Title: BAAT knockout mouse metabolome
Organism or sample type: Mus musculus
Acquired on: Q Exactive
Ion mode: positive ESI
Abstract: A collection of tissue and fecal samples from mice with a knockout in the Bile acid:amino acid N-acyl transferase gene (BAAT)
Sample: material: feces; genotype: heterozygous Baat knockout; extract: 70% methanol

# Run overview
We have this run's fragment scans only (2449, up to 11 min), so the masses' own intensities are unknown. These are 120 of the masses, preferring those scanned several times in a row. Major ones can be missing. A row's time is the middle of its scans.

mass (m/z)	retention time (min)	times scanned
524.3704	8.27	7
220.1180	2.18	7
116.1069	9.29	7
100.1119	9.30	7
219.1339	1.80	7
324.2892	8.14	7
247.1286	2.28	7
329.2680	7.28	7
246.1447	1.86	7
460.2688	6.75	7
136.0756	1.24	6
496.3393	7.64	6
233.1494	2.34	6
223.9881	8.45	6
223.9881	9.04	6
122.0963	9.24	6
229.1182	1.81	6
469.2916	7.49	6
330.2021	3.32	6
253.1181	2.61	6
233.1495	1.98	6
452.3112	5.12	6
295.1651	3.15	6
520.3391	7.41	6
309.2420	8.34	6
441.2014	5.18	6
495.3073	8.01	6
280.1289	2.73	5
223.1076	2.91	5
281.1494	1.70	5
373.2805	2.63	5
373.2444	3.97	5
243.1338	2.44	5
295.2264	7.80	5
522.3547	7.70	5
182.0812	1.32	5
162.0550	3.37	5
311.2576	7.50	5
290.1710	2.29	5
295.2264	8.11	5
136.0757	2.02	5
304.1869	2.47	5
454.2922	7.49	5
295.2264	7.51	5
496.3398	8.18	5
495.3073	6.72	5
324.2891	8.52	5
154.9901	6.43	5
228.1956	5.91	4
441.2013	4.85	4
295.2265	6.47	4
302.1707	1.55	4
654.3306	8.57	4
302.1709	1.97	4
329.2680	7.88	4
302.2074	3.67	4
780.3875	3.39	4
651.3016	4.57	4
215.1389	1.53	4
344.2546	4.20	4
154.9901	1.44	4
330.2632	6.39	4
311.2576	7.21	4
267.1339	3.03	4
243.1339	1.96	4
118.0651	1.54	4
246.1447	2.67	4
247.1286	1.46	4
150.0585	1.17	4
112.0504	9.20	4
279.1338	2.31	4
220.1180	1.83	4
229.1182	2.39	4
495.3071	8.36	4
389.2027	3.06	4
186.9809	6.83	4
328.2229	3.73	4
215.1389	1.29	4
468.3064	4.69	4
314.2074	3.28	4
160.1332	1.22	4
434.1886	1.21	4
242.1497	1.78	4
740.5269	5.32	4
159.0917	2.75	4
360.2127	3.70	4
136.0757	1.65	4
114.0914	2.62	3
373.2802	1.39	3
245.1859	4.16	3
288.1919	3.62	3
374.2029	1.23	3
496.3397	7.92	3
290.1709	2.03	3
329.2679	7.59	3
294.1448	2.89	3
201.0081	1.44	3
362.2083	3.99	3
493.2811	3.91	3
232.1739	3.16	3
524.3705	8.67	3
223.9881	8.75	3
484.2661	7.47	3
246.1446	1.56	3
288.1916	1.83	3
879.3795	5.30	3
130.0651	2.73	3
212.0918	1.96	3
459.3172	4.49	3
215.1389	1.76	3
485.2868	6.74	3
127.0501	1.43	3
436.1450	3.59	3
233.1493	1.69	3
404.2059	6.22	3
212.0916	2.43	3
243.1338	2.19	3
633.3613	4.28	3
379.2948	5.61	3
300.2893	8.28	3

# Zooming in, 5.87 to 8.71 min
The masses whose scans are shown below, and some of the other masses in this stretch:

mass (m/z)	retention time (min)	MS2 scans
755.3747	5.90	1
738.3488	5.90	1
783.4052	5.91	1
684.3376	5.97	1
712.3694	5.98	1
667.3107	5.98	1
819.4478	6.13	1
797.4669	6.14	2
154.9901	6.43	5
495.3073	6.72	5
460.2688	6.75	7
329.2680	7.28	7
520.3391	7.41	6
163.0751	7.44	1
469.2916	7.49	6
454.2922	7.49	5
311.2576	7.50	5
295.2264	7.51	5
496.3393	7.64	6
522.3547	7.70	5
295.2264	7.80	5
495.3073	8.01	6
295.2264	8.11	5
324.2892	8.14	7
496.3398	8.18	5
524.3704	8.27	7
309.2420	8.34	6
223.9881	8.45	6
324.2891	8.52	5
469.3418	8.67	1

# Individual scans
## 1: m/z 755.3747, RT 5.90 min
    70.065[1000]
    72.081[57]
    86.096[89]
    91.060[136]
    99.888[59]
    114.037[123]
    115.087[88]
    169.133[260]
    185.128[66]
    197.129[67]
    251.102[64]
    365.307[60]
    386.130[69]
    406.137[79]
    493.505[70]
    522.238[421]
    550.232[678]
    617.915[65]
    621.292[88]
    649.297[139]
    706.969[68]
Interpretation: Low-mass fragments fit 169.133 C9H17N2O+, 115.087 C5H11N2O+, 86.096 C5H12N+, 72.081 C4H10N+, 70.065 C4H8N+. Candidate ion formulas, none certain: C41H59N2O7S2+, score 0.11. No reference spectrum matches.

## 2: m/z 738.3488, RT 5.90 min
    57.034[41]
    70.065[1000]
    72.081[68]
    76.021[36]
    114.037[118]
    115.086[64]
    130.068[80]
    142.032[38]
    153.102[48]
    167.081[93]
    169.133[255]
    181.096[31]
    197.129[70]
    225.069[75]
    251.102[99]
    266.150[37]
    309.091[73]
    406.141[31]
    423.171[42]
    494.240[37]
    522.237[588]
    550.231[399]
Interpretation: Low-mass fragments fit 169.133 C9H17N2O+, 167.081 C8H11N2O2+, 115.086 C5H11N2O+, 72.081 C4H10N+, 70.065 C4H8N+. Formula: undetermined. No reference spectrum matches.

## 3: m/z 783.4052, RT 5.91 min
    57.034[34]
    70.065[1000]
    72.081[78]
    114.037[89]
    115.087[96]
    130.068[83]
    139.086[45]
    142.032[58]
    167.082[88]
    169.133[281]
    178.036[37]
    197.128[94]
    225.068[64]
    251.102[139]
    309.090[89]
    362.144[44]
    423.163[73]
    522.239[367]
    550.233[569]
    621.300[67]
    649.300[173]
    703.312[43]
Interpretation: Low-mass fragments fit 169.133 C9H17N2O+, 167.082 C8H11N2O2+, 115.087 C5H11N2O+, 72.081 C4H10N+, 70.065 C4H8N+. Formula: undetermined. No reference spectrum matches.

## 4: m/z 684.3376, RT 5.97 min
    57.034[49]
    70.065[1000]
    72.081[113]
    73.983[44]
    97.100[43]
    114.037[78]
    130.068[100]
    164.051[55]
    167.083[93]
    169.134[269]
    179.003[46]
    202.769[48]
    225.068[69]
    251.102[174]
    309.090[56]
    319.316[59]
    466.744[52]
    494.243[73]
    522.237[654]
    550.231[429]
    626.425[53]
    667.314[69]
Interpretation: Composition C30H50N7O9S+; not identified further. Another ion of the same compound would help confirm this.
Peak assignments:
- 57.034 C3H5O+
- 70.065 C4H8N+
- 72.081 C4H10N+
- 114.037 C5H8NS+
- 130.068 C6H12NS+
- 169.134 C9H17N2O+
- 225.068 C10H13N2O2S+
- 251.102 C12H15N2O4+
- 522.237 C24H36N5O6S+ loss of C6H14N2O3
- 550.231 C25H36N5O7S+ loss of C5H14N2O2
- 667.314 C30H47N6O9S+ loss of NH3

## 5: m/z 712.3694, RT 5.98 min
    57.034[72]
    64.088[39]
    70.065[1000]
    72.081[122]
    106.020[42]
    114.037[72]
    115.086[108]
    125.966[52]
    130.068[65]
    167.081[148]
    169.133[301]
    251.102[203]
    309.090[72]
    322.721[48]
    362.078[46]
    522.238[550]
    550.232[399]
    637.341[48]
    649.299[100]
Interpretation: Low-mass fragments fit 169.133 C9H17N2O+, 167.081 C8H11N2O2+, 115.086 C5H11N2O+, 72.081 C4H10N+, 70.065 C4H8N+, 57.034 C3H5O+. Formula: undetermined. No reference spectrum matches.

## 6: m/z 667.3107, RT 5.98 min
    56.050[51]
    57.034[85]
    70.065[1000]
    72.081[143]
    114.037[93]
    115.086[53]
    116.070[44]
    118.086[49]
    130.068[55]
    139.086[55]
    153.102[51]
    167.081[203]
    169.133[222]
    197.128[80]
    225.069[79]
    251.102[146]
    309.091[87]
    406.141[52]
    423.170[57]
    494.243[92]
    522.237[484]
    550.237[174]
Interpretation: Likely formula C30H46N6O9S ([M+H]+, ion C30H47N6O9S+).
Peak assignments:
- 56.050 C3H6N+
- 57.034 C3H5O+
- 70.065 C4H8N+
- 72.081 C4H10N+
- 114.037 C5H8NS+
- 115.086 C5H11N2O+
- 116.070 C5H10NO2+
- 118.086 C5H12NO2+
- 130.068 C6H12NS+
- 139.086 C7H11N2O+
- 153.102 C8H13N2O+
- 167.081 C8H11N2O2+
- 169.133 C9H17N2O+
- 197.128 C10H17N2O2+
- 251.102 C12H15N2O4+
- 423.170 C19H27N4O5S+
- 522.237 C24H36N5O6S+ loss of C6H11NO3

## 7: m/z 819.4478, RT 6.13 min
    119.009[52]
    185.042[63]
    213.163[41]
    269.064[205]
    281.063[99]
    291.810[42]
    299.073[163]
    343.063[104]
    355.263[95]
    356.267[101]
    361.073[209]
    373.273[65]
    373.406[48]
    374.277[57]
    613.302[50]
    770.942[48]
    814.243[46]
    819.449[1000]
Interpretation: Likely formula C42H68O14 ([M+Na]+, ion C42H68NaO14+).
Peak assignments:
- 119.009 C5H4NaO2+
- 185.042 C6H10NaO5+
- 213.163 C16H21+
- 269.064 C10H14NaO7+
- 281.063 C11H14NaO7+
- 299.073 C11H16NaO8+
- 343.063 C12H16NaO10+
- 355.263 C24H35O2+
- 361.073 C12H18NaO11+
- 373.273 C24H37O3+
- 819.449 C42H68NaO14+ (precursor)
Chance of each structure for C42H68O14 [M+Na]+:
- 47% Soyasaponin III, CC1(C)CC(O)C2(C)CCC3(C)C(=CCC4C5(C)CCC(OC6OC(C(=O)O)C(O)C(O)C6OC6OC(CO)C(O)C(O)C6O)C(C)(CO)C5CCC43C)C2C1
- 5% CC1(C)CCC2(CO)C(O)CC3(C)C(=CCC4C5(C)CCC(OC6OC(C(=O)O)C(O)C(O)C6OC6OC(CO)C(O)C(O)C6O)C(C)(C)C5CCC43C)C2C1
- 4% CC1(C)CCC2(C(=O)O)CCC3(C)C(CCC4C5(C)CCCC(C)(OC6OC(C(=O)O)C(O)C(O)C6OC6OC(CO)C(O)C(O)C6O)C5CCC43C)C2(C)C1
- 44% not listed

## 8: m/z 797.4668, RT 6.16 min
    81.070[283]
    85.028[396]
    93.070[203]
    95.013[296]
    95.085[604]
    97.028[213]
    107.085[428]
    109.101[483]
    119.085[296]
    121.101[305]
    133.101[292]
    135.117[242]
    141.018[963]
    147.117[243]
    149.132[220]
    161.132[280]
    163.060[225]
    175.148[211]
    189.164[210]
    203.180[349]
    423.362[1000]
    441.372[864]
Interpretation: Comes out with scan 7, and the two masses fit one molecule, C42H68O14, as [M+Na]+ there and [M+H]+ here. [M+H]+ of C42H68O14; a weak lead is Soyasaponin III, CC1(C)CC(O)C2(C)CCC3(C)C(=CCC4C5(C)CCC(OC6OC(C(=O)O)C(O)C(O)C6OC6OC(CO)C(O)C(O)C6O)C(C)(CO)C5CCC43C)C2C1 or something close to it.
Peak assignments:
- 81.070 C6H9+
- 85.028 C4H5O2+
- 93.070 C7H9+
- 95.013 C5H3O2+
- 95.085 C7H11+
- 97.028 C5H5O2+
- 107.085 C8H11+
- 109.101 C8H13+
- 119.085 C9H11+
- 121.101 C9H13+
- 133.101 C10H13+
- 135.117 C10H15+
- 141.018 C6H5O4+
- 147.117 C11H15+
- 149.132 C11H17+
- 161.132 C12H17+
- 163.060 C6H11O5+
- 175.148 C13H19+
- 189.164 C14H21+
- 203.180 C15H23+
- 423.362 C30H47O+
- 441.372 C30H49O2+
Chance of each structure for C42H68O14 [M+H]+:
- 29% Soyasaponin III, CC1(C)CC(O)C2(C)CCC3(C)C(=CCC4C5(C)CCC(OC6OC(C(=O)O)C(O)C(O)C6OC6OC(CO)C(O)C(O)C6O)C(C)(CO)C5CCC43C)C2C1
- 71% not listed

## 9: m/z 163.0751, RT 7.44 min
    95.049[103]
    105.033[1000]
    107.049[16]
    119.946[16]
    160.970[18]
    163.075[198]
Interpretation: Likely formula C10H10O2 ([M+H]+, ion C10H11O2+).
Peak assignments:
- 95.049 C6H7O+ loss of C4H4O
- 105.033 C7H5O+ loss of C3H6O
- 163.075 C10H11O2+ (precursor)

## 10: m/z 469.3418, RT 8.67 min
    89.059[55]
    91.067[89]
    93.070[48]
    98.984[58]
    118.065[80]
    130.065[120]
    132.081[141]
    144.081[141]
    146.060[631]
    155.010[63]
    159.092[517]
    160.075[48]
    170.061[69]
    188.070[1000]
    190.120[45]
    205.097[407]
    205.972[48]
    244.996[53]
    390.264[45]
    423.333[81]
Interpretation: Likely formula C29H44N2O3 ([M+H]+, ion C29H45N2O3+).
Peak assignments:
- 93.070 C7H9+
- 118.065 C8H8N+
- 130.065 C9H8N+
- 132.081 C9H10N+
- 144.081 C10H10N+
- 146.060 C9H8NO+
- 159.092 C10H11N2+
- 160.075 C10H10NO+
- 170.061 C11H8NO+
- 188.070 C11H10NO2+
- 205.097 C11H13N2O2+

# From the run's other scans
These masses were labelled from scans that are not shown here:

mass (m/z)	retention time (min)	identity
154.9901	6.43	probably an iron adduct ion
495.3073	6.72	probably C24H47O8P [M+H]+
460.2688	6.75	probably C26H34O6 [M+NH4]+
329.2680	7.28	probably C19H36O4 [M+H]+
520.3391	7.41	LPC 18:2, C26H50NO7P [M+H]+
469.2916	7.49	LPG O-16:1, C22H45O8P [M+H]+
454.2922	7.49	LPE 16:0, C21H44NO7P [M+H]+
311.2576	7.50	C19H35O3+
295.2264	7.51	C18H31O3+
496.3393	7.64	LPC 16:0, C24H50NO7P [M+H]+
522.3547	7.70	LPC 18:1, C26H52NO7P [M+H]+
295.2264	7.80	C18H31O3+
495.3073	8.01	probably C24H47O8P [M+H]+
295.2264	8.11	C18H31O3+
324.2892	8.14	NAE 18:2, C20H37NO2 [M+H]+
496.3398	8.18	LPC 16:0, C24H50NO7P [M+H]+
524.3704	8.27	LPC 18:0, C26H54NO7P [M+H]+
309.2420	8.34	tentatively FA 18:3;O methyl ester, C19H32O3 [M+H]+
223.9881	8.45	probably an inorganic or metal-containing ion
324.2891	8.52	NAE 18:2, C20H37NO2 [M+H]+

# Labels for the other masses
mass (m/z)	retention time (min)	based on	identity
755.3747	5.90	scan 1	unknown
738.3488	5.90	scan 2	unknown
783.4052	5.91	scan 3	unknown
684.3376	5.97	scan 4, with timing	probably [M+NH4]+ of the molecule that gives 667.3107 (C30H46N6O9S)
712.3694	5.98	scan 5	unknown
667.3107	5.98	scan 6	probably C30H46N6O9S [M+H]+
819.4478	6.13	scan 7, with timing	probably [M+Na]+ of the molecule that gives 797.4669 (tentatively Soyasaponin III or an isomer)
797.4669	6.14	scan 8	tentatively Soyasaponin III or an isomer, C42H68O14 [M+H]+
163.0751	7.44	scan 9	probably C10H10O2 [M+H]+
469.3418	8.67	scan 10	probably C29H44N2O3 [M+H]+

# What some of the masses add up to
- At 5.98 min, 2 masses probably come from one molecule, C30H46N6O9S: 667.3107 [M+H]+ and 684.3376 [M+NH4]+.
- At 6.14 min, 2 masses probably come from one molecule, tentatively Soyasaponin III or an isomer (C42H68O14): 797.4669 [M+H]+ and 819.4478 [M+Na]+.